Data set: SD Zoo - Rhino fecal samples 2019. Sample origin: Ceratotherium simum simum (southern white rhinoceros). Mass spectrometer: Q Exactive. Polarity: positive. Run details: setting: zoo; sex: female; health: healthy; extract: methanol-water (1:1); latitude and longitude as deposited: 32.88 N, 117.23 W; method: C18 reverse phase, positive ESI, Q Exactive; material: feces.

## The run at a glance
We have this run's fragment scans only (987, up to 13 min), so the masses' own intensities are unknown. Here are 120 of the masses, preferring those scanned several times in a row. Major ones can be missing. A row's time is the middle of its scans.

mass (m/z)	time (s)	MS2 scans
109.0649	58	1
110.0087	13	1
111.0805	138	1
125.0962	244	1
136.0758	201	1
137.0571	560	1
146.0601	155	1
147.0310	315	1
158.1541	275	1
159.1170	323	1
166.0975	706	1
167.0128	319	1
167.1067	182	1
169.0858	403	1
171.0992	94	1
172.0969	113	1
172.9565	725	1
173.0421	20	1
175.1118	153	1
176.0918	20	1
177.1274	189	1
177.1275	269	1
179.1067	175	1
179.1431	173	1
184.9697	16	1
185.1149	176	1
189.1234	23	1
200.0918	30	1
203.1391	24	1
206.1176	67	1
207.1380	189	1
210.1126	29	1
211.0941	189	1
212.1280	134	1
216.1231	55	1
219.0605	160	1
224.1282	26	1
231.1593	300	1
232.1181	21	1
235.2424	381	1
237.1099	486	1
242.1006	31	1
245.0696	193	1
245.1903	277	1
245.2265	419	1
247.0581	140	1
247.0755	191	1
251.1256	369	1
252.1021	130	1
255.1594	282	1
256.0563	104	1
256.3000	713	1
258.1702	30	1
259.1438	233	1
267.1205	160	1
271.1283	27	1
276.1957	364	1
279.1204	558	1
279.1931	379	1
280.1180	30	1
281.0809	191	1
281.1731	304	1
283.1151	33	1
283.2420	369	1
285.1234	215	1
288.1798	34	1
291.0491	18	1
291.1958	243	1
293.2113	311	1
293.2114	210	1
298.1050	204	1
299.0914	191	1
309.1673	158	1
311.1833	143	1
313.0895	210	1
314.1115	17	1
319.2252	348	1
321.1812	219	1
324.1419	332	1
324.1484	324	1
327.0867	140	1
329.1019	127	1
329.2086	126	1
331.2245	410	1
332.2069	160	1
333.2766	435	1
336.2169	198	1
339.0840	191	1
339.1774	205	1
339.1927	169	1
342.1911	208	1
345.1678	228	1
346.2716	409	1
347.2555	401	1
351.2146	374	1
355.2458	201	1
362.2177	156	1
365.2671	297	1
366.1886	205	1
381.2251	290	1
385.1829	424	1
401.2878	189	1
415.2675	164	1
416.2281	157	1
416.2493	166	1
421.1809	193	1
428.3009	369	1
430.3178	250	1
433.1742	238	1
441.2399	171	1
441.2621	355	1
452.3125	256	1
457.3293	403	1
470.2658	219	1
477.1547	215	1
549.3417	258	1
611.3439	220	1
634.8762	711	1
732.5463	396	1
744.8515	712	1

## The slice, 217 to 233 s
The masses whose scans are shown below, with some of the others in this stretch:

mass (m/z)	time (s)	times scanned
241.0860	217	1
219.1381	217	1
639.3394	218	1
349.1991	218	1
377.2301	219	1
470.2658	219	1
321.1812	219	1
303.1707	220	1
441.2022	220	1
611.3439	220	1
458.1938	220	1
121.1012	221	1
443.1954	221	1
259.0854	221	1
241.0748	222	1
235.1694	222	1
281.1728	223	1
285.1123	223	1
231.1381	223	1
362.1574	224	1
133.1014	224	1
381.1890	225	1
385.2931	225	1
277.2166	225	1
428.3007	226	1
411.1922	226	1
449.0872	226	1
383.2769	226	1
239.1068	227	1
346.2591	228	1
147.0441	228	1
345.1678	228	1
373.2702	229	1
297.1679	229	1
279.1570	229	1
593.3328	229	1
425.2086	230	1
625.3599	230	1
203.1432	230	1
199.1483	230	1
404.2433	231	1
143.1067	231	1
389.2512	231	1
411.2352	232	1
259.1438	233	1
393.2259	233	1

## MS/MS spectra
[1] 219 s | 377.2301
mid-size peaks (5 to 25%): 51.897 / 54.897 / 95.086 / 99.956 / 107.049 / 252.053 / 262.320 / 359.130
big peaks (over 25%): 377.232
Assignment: Ion formula probably C20H34NaO5+. This ion alone may not settle the call.

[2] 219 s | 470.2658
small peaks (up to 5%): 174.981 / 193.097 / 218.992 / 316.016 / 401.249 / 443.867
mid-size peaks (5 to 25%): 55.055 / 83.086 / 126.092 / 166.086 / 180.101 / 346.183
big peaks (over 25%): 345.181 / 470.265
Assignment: Ion formula C26H36N3O5+; adduct and structure open. May be an in-source fragment. (p = 0.91).
Fragment ions:
55.055 = C4H7+
83.086 = C6H11+
126.092 = C7H12NO+
166.086 = C9H12NO2+
180.101 = C10H14NO2+
193.097 = C10H13N2O2+
345.181 = C19H25N2O4+ loss of C7H11NO
470.265 = C26H36N3O5+ (precursor)

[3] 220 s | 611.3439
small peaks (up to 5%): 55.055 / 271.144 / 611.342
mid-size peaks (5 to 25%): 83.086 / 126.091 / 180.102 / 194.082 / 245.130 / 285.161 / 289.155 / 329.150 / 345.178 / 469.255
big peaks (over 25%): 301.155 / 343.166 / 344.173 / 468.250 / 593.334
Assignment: Likely formula C33H46N4O7 ([M+H]+, ion C33H47N4O7+). (p = 0.97).
Fragment ions:
55.055 = C4H7+
83.086 = C6H11+
126.091 = C7H12NO+
180.102 = C10H14NO2+
194.082 = C10H12NO3+
245.130 = C14H17N2O2+
271.144 = C16H19N2O2+
285.161 = C17H21N2O2+
289.155 = C16H21N2O3+
301.155 = C17H21N2O3+
329.150 = C18H21N2O4+
343.166 = C19H23N2O4+
344.173 = C19H24N2O4+•
468.250 = C26H34N3O5+ loss of C7H13NO2
593.334 = C33H45N4O6+ loss of H2O
611.342 = C33H47N4O7+ (precursor)

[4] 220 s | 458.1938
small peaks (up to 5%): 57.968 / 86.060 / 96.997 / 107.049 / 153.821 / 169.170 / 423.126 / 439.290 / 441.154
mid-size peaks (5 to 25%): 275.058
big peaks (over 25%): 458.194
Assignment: Fragments with one fitting formula: 169.170 C10H21N2+, 107.049 C7H7O+, 86.060 C4H8NO+.

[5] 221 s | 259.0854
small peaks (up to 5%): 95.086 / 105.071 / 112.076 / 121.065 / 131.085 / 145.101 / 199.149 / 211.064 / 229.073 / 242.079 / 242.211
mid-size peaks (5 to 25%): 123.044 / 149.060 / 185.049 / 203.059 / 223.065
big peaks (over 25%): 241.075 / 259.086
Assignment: Likely metal adduct ion. (p = 0.90)

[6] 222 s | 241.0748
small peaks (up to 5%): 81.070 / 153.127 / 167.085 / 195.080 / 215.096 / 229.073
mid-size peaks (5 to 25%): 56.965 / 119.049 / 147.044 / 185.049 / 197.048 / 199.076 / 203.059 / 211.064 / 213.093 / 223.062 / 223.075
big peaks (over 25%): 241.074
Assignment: Neutral losses: CH2O to 211.064. Fragments with one fitting formula: 81.070 C6H9+.

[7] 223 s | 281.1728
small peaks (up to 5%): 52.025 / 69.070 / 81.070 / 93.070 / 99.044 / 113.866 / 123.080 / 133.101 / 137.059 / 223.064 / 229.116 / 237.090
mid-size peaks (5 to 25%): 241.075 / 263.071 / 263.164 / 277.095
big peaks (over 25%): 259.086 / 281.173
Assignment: Fragments with one fitting formula: 133.101 C10H13+, 123.080 C8H11O+, 99.044 C5H7O2+, 81.070 C6H9+, 69.070 C5H9+.

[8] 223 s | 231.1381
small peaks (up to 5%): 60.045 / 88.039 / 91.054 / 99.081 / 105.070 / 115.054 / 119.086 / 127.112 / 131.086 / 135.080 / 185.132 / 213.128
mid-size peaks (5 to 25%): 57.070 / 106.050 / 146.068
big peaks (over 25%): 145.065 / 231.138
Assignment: Ion formula C15H19O2+; adduct and structure open. (p = 1.00).
Fragment ions:
57.070 = C4H9+ loss of C11H10O2
145.065 = C10H9O+ loss of C5H10O
231.138 = C15H19O2+ (precursor)

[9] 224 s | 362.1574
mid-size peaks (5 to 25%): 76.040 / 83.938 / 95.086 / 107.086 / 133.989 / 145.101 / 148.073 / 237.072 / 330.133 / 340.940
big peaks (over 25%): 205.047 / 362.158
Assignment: Ion formula probably C17H25NNaO6+. (p = 0.73).
Fragment ions:
76.040 = C2H6NO2+
95.086 = C7H11+
107.086 = C8H11+
145.101 = C11H13+
148.073 = C7H11NNaO+
205.047 = C9H10NaO4+ loss of C8H15NO2
330.133 = C16H21NNaO5+ loss of CH4O
362.158 = C17H25NNaO6+ (precursor)

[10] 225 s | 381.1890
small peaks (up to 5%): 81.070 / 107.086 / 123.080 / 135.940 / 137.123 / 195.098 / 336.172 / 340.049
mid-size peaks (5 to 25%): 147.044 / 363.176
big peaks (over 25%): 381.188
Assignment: Ion formula probably C18H30NaO7+. This scan alone may not settle the call.

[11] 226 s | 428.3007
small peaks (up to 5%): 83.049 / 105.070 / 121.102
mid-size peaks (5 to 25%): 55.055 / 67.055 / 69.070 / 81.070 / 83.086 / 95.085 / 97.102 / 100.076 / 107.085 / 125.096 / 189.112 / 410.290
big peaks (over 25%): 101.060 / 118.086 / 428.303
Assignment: Ion formula probably C23H42NO6+. This scan alone may not settle the call. (p = 0.79).
Fragment ions:
55.055 = C4H7+
67.055 = C5H7+
69.070 = C5H9+
81.070 = C6H9+
83.049 = C5H7O+
83.086 = C6H11+
95.085 = C7H11+
97.102 = C7H13+
100.076 = C5H10NO+
101.060 = C5H9O2+
105.070 = C8H9+
107.085 = C8H11+
118.086 = C5H12NO2+
121.102 = C9H13+
125.096 = C8H13O+
189.112 = C9H17O4+
410.290 = C23H40NO5+ loss of H2O
428.303 = C23H42NO6+ (precursor)

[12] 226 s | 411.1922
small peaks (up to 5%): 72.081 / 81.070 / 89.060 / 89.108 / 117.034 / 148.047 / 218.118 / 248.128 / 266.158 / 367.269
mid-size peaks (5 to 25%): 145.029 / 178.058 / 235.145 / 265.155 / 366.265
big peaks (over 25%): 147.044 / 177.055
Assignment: [M+H]+ of C23H26N2O5, probably COc1cc(C=CC(=O)NCCCCNC(=O)C=Cc2ccc(O)cc2)ccc1O. (p = 0.71).
Fragment ions:
72.081 = C4H10N+
145.029 = C9H5O2+
147.044 = C9H7O2+ coumaroyl acylium
177.055 = C10H9O3+ feruloyl acylium
235.145 = C13H19N2O2+ (*NCCCCNC(=O)C=Cc1ccc(O)cc1)
265.155 = C14H21N2O3+ loss of C9H6O2
Ranked candidates for C23H26N2O5 [M+H]+:
COc1cc(C=CC(=O)NCCCCNC(=O)C=Cc2ccc(O)cc2)ccc1O 0.71
Coumaroyl feruloylputrescine, COc1cc(C=CC(=O)N(CCCCN)C(=O)C=Cc2ccc(O)cc2)ccc1O 0.04
something else 0.25

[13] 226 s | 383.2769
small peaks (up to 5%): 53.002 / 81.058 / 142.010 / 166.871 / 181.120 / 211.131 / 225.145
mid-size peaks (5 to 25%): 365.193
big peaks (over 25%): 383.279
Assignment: Ion formula probably C20H40NaO5+. This scan alone may not settle the call.

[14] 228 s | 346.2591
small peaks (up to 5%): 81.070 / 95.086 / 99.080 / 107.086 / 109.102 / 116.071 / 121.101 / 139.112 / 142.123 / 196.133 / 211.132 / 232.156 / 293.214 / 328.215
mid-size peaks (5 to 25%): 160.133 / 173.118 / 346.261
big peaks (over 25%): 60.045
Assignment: Ion formula probably C18H36NO5+. This scan alone may not settle the call. (p = 0.75).
Fragment ions:
60.045 = C2H6NO+
81.070 = C6H9+
95.086 = C7H11+
121.101 = C9H13+
139.112 = C9H15O+
142.123 = C8H16NO+
160.133 = C8H18NO2+ loss of C10H18O3
173.118 = C9H17O3+ loss of C9H19NO2
346.261 = C18H36NO5+ (precursor)

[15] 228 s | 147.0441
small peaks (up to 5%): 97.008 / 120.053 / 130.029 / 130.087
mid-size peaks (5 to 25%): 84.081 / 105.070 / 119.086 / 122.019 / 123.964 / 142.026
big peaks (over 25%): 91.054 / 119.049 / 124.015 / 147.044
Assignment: Ion formula C9H7O2+; adduct and structure open. (p = 1.00).
Fragment ions:
91.054 = C7H7+ loss of C2O2
119.049 = C8H7O+ loss of CO
147.044 = C9H7O2+ (precursor)

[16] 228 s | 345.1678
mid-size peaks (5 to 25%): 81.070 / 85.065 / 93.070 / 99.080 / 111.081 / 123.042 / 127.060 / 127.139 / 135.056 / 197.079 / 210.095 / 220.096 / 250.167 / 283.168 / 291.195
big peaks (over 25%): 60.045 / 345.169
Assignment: Fragments with one fitting formula: 111.081 C7H11O+, 99.080 C6H11O+, 93.070 C7H9+, 85.065 C5H9O+, 81.070 C6H9+, 60.045 C2H6NO+.

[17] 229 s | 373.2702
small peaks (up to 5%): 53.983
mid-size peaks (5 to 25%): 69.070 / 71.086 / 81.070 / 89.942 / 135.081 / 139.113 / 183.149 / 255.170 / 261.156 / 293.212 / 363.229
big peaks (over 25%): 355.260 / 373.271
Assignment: Ion formula probably C19H37N2O5+. (p = 0.55).
Fragment ions:
69.070 = C5H9+
71.086 = C5H11+
81.070 = C6H9+
135.081 = C9H11O+
139.113 = C9H15O+
183.149 = C10H19N2O+ loss of C9H18O4
255.170 = C13H23N2O3+ loss of C6H14O2
293.212 = C18H29O3+
355.260 = C19H35N2O4+ loss of H2O
373.271 = C19H37N2O5+ (precursor)
Ranked candidates for C19H36N2O5 [M+H]+:
Lipoxamycin, CC(C)CCCC(=O)CCCCCCC(=O)CCN(O)C(=O)C(N)CO 0.19
2-amino-N-(3,10-dioxohexadecyl)-N,3-dihydroxypropanamide, CCCCCCC(=O)CCCCCCC(=O)CCN(O)C(=O)C(N)CO 0.04
something else 0.77

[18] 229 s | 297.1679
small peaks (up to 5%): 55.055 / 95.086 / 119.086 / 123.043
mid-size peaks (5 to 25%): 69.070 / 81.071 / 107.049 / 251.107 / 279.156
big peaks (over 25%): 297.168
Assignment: Ion formula probably C14H26NaO5+. This spectrum alone may not be enough to confirm it. (p = 0.67).
Fragment ions:
55.055 = C4H7+
69.070 = C5H9+
81.071 = C6H9+
95.086 = C7H11+
107.049 = C7H7O+
119.086 = C9H11+
123.043 = C5H8NaO2+ loss of C9H18O3
297.168 = C14H26NaO5+ (precursor)

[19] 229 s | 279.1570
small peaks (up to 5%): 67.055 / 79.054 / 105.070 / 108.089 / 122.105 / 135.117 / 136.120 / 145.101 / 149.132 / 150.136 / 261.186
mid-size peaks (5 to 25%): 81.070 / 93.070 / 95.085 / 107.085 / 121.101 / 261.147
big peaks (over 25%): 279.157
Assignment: Ion formula probably C14H24NaO4+. (p = 0.55).
Fragment ions:
67.055 = C5H7+
79.054 = C6H7+
81.070 = C6H9+ loss of C8H15NaO4
93.070 = C7H9+ loss of C7H15NaO4
95.085 = C7H11+ loss of C7H13NaO4
105.070 = C8H9+
107.085 = C8H11+ loss of C6H13NaO4
121.101 = C9H13+ loss of C5H11NaO4
135.117 = C10H15+ loss of C4H9NaO4
145.101 = C11H13+
149.132 = C11H17+ loss of C3H7NaO4
261.147 = C14H22NaO3+ loss of H2O
279.157 = C14H24NaO4+ (precursor)

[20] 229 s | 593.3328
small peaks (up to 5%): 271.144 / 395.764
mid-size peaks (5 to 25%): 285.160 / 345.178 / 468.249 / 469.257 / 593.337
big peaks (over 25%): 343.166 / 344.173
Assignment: Likely formula C33H44N4O6 ([M+H]+, ion C33H45N4O6+). (p = 0.74).
Fragment ions:
271.144 = C16H19N2O2+
285.160 = C17H21N2O2+
343.166 = C19H23N2O4+
344.173 = C19H24N2O4+•
468.249 = C26H34N3O5+ loss of C7H11NO
593.337 = C33H45N4O6+ (precursor)
Ranked candidates for C33H44N4O6 [M+H]+:
CCC1=C(C)C(Cc2[nH]c(C=C3N=C(CC4NC(=O)C(C)C4CC)C(C)=C3CCC(=O)O)c(CCC(=O)O)c2C)NC1=O (in silico) 0.16
something else 0.84

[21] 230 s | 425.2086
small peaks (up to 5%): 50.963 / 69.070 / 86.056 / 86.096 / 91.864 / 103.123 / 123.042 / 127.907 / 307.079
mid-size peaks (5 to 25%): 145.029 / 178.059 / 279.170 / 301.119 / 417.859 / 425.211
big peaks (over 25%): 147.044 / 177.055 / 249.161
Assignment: Likely formula C24H28N2O5 ([M+H]+, ion C24H29N2O5+). (p = 0.98).
Fragment ions:
86.096 = C5H12N+
103.123 = C5H15N2+
145.029 = C9H5O2+
147.044 = C9H7O2+
177.055 = C10H9O3+
301.119 = C16H17N2O4+ loss of C8H12O
425.211 = C24H29N2O5+ (precursor)
Ranked candidates for C24H28N2O5 [M+H]+:
COc1cc(C=CC(=O)NCCCCCNC(=O)C=Cc2ccc(O)cc2)ccc1O (in silico) 0.22
something else 0.78

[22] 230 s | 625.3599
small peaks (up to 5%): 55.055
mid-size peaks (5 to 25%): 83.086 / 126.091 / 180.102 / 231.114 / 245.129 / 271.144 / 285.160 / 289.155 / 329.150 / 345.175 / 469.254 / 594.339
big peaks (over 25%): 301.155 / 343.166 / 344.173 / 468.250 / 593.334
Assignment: Likely formula C34H48N4O7 ([M+H]+, ion C34H49N4O7+). (p = 0.98).
Fragment ions:
55.055 = C4H7+
83.086 = C6H11+
126.091 = C7H12NO+
180.102 = C10H14NO2+
231.114 = C13H15N2O2+
245.129 = C14H17N2O2+
271.144 = C16H19N2O2+
285.160 = C17H21N2O2+
289.155 = C16H21N2O3+
301.155 = C17H21N2O3+
329.150 = C18H21N2O4+
343.166 = C19H23N2O4+
344.173 = C19H24N2O4+•
468.250 = C26H34N3O5+ loss of C8H15NO2
593.334 = C33H45N4O6+ loss of CH4O

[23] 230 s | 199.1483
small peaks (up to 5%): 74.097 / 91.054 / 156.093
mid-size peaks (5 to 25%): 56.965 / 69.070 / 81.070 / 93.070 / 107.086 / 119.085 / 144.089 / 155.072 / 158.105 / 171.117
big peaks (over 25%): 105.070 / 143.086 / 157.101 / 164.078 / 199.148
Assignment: Ion formula C15H19+; adduct and structure open. (p = 1.00).
Fragment ions:
69.070 = C5H9+ loss of C10H10
81.070 = C6H9+ loss of C9H10
91.054 = C7H7+ loss of C8H12
93.070 = C7H9+ loss of C8H10
105.070 = C8H9+ loss of C7H10
107.086 = C8H11+ loss of C7H8
119.085 = C9H11+ loss of C6H8
143.086 = C11H11+ loss of C4H8
157.101 = C12H13+ loss of C3H6
171.117 = C13H15+ loss of C2H4
199.148 = C15H19+ (precursor)

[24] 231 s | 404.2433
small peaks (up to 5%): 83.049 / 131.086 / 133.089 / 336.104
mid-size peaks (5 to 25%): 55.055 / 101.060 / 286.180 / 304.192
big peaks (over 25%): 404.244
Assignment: Precursor ion composition C23H34NO5+; no structure assigned.
Fragment ions:
55.055 = C4H7+
83.049 = C5H7O+
101.060 = C5H9O2+
131.086 = C10H11+
133.089 = C9H11N+•
286.180 = C18H24NO2+ loss of C5H10O3
304.192 = C18H26NO3+ loss of C5H8O2
404.244 = C23H34NO5+ (precursor)

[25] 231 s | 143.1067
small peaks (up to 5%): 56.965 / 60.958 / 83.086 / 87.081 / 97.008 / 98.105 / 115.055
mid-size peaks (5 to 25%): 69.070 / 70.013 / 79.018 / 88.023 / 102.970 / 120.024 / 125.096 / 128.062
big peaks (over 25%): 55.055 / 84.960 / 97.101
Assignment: Likely formula C8H14O2 ([M+H]+, ion C8H15O2+). (p = 0.90).
Fragment ions:
55.055 = C4H7+ loss of C4H8O2
69.070 = C5H9+ loss of C3H6O2
97.101 = C7H13+ loss of CH2O2
125.096 = C8H13O+ loss of H2O
Ranked candidates for C8H14O2 [M+H]+:
CCCC1CCCC(=O)O1 0.22
gamma-Octanolactone, CCCCC1CCC(=O)O1 0.08
4,7-dimethyloxepan-2-one, CC1CCC(C)OC(=O)C1 0.03
something else 0.67

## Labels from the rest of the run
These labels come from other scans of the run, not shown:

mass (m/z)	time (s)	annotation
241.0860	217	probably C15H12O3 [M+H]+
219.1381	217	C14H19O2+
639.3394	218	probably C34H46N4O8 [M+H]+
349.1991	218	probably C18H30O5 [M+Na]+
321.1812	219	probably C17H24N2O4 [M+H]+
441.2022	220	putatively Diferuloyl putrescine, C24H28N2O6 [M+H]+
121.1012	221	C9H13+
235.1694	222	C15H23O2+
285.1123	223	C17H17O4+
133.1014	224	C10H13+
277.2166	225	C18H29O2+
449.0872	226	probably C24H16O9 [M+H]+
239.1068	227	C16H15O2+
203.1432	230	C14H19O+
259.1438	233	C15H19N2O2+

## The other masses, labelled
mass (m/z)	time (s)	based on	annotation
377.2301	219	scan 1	tentatively C20H34NaO5+
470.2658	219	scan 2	probably C26H36N3O5+
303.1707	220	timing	probably [M+H-H2O]+ of the molecule that gives 321.1812 (C17H24N2O4)
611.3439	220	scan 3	probably C33H46N4O7 [M+H]+
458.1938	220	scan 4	unassigned
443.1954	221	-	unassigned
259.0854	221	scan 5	probably a metal adduct ion
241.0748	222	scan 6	unassigned
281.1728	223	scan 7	unassigned
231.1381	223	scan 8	C15H19O2+
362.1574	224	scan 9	tentatively C17H25NNaO6+
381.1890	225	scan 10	tentatively C18H30NaO7+
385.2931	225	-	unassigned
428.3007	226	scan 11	tentatively C23H42NO6+
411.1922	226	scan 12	likely COc1cc(C=CC(=O)NCCCCNC(=O)C=Cc2ccc(O)cc2)ccc1O, C23H26N2O5 [M+H]+
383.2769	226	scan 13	tentatively C20H40NaO5+
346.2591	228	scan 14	tentatively C18H36NO5+
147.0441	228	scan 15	C9H7O2+
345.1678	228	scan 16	unassigned
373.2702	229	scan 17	tentatively C19H37N2O5+
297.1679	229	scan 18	tentatively C14H26NaO5+
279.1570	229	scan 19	tentatively C14H24NaO4+
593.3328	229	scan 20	probably C33H44N4O6 [M+H]+
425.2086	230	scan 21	probably C24H28N2O5 [M+H]+
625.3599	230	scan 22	probably C34H48N4O7 [M+H]+
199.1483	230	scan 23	C15H19+
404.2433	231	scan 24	C23H34NO5+
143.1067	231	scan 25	probably C8H14O2 [M+H]+
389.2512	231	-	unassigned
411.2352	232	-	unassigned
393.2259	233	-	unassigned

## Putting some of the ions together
- At 219 s, 2 masses probably come from one molecule, C17H24N2O4: 321.1812 [M+H]+ and 303.1707 [M+H-H2O]+.